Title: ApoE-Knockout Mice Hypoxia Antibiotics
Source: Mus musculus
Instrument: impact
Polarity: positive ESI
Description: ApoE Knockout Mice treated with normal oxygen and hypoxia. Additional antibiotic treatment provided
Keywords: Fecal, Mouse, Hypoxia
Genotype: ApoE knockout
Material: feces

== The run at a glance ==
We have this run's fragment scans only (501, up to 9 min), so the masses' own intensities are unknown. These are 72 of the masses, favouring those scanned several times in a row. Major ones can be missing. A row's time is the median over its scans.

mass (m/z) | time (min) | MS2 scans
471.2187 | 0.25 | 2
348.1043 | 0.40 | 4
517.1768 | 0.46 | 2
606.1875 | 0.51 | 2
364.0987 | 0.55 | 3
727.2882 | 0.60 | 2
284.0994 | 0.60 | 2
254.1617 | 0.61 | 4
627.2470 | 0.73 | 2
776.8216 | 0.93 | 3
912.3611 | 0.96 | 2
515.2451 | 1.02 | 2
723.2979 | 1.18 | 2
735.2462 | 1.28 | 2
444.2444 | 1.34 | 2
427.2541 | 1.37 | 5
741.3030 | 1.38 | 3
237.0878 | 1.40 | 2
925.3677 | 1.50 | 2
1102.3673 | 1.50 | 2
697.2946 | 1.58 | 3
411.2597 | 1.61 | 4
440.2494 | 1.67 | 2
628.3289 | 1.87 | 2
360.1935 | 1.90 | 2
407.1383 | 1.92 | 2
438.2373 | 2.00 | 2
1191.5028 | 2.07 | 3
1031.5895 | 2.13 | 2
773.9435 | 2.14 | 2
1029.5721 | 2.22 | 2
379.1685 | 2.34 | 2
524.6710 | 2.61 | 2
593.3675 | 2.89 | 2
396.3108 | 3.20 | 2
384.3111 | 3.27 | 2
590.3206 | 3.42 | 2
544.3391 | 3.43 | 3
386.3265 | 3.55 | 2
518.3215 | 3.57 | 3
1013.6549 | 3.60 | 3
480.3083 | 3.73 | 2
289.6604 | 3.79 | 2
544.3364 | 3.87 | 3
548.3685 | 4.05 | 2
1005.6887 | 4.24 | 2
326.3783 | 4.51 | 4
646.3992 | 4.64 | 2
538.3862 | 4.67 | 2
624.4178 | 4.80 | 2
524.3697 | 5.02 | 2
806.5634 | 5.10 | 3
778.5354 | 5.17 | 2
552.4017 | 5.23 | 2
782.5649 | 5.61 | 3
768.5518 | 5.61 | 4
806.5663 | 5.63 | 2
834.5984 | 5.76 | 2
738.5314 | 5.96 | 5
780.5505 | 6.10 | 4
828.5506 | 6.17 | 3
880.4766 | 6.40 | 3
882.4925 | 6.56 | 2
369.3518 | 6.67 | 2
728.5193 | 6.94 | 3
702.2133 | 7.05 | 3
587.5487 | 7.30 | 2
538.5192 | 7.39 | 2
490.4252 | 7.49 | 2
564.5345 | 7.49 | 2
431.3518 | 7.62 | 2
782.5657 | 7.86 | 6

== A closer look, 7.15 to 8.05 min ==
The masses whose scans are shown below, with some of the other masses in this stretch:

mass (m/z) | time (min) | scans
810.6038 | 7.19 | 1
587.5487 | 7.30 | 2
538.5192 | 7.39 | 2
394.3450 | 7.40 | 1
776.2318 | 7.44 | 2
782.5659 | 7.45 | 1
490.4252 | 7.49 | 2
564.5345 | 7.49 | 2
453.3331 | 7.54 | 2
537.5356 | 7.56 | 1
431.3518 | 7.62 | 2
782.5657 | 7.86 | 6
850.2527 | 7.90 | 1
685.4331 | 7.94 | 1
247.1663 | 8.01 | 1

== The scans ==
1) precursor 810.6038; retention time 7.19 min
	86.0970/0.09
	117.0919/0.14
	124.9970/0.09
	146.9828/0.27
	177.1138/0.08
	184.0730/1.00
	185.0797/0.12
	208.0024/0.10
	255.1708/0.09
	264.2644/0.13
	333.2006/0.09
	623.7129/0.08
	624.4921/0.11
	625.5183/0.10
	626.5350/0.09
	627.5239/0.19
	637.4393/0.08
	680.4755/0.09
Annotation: Ion C46H85NO8P+, likely [M+H]+ of C46H84NO8P; structure open. Class: Glycerophospholipids.
Fragment ions: 86.0970 = C5H12N+; 117.0919 = C6H13O2+; 184.0730 = C5H15NO4P+; 185.0797 = C9H13O4+; 255.1708 = C11H28O4P+

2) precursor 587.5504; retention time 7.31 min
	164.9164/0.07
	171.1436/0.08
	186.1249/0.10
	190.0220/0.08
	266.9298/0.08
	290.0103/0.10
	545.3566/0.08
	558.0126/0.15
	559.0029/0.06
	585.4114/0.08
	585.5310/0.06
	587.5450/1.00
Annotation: Best ion formula, uncertain: C36H72N2NaO2+. Another ion of the same compound would help confirm this.

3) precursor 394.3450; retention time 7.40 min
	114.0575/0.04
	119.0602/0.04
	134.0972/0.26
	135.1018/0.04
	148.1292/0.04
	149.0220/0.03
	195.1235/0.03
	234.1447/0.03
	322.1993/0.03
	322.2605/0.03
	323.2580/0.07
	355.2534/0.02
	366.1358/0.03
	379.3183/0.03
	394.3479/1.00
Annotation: Likely DODPA, CC(C)(C)CC(C)(C)c1ccc(Nc2ccc(C(C)(C)CC(C)(C)C)cc2)cc1 or a close isomer (C28H43N, [M+H]+).

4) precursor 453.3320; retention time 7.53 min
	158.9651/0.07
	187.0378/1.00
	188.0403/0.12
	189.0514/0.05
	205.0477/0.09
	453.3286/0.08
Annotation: Best ion formula, uncertain: C28H46NaO3+. Another ion of the same compound would help confirm this.
Fragment ions: 189.0514 = C9H10NaO3+

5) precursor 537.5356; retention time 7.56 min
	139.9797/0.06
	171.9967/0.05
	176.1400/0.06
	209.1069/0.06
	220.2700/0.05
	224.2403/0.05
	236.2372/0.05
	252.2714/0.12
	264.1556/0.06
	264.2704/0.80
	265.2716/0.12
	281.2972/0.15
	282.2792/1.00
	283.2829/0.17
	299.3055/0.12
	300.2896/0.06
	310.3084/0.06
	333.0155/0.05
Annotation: Best ion formula, uncertain: C34H69N2O2+.
Ranked candidates for C34H68N2O2 [M+H]+: N-[2-(hexadecanoylamino)ethyl]hexadecanamide, CCCCCCCCCCCCCCCC(=O)NCCNC(=O)CCCCCCCCCCCCCCC, p=33%; N-(2-aminoethyl)-N-hexadecanoylhexadecanamide, CCCCCCCCCCCCCCCC(=O)N(CCN)C(=O)CCCCCCCCCCCCCCC, p=4%; something else, p=63%
Fragment ions: 236.2372 = C16H30N+; 264.2704 = C18H34N+; 281.2972 = C18H37N2+; 282.2792 = C18H36NO+; 299.3055 = C18H39N2O+; 300.2896 = C18H38NO2+

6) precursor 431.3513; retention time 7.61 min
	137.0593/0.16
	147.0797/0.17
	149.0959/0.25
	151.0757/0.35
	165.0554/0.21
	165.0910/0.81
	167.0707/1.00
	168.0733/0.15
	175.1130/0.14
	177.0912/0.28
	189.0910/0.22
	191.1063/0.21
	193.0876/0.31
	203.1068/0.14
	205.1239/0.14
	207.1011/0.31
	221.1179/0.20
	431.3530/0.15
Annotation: Best ion formula, uncertain: C28H47O3+.
Ranked candidates for C28H46O3 [M+H]+: CC1=C(C)C2=C(CCC(C)(CCCC(C)CCCC(C)CCCC(C)C)O2)C(=O)C1=O, p=11%; CC(=CCC1=C(O)C(C)=C(C)C(=O)C1=O)CCCC(C)CCCC(C)CCCC(C)C, p=6%; Cc1c(O)cc2c(c1C)OC(C)(CCCC(C)CCCC(C)CCCC(C)C)CC2=O, p=5%; Cc1c(O)cc2c(c1C=O)OC(C)(CCCC(C)CCCC(C)CCCC(C)C)CC2, p=3%; something else, p=75%
Fragment ions: 137.0593 = C8H9O2+; 147.0797 = C10H11O+; 149.0959 = C10H13O+; 151.0757 = C9H11O2+; 165.0554 = C9H9O3+; 165.0910 = C10H13O2+; 167.0707 = C9H11O3+; 175.1130 = C12H15O+; 177.0912 = C11H13O2+; 189.0910 = C12H13O2+; 191.1063 = C12H15O2+; 193.0876 = C11H13O3+; 203.1068 = C13H15O2+; 205.1239 = C13H17O2+; 207.1011 = C12H15O3+; 221.1179 = C13H17O3+; 431.3530 = C28H47O3+ (precursor)

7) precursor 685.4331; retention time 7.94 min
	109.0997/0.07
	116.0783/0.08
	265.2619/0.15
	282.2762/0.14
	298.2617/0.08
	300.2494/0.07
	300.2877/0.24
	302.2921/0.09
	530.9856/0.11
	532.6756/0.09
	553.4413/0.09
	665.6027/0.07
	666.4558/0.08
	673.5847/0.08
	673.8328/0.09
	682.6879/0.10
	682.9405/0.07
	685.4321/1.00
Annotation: Best ion formula, uncertain: C42H63NaO4P+. Another ion of the same compound would help confirm this.

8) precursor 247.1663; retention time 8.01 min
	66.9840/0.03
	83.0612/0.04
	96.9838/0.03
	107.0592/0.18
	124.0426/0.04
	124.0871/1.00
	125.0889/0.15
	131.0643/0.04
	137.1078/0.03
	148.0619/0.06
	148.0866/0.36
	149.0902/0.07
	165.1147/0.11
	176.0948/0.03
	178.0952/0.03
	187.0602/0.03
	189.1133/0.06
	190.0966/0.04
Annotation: Best ion formula, uncertain: C12H19N6+.
Fragment ions: 124.0871 = C6H10N3+; 148.0619 = C6H6N5+; 148.0866 = C8H10N3+; 165.1147 = C8H13N4+; 189.1133 = C10H13N4+

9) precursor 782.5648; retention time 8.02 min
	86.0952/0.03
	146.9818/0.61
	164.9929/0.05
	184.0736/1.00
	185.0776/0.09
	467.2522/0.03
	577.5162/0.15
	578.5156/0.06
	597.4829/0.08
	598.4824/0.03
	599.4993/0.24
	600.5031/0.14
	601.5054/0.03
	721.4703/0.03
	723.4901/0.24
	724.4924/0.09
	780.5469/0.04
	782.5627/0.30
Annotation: Best ion formula, uncertain: C42H82NNaO8P+.
Fragment ions: 146.9818 = C2H5NaO4P+; 164.9929 = C2H7NaO5P+; 723.4901 = C39H73NaO8P+; 782.5627 = C42H82NNaO8P+ (precursor)

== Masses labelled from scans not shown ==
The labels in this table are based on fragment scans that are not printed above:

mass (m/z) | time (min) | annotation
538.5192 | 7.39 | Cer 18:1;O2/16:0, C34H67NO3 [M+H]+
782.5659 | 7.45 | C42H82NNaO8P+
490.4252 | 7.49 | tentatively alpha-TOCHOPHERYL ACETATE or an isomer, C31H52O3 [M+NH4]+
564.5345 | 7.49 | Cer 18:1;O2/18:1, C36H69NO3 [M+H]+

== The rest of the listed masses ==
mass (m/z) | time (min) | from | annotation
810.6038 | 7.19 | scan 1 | probably C46H84NO8P [M+H]+
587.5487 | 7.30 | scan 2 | tentatively C36H72N2NaO2+
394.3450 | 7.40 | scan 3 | likely DODPA or an isomer, C28H43N [M+H]+, usually a lab contaminant
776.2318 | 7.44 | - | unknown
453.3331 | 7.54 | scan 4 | tentatively C28H46NaO3+
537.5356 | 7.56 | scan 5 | tentatively C34H69N2O2+
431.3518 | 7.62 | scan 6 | tentatively C28H47O3+
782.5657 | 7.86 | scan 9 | tentatively C42H82NNaO8P+
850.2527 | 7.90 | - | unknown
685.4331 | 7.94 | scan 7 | tentatively C42H63NaO4P+
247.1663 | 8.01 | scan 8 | tentatively C12H19N6+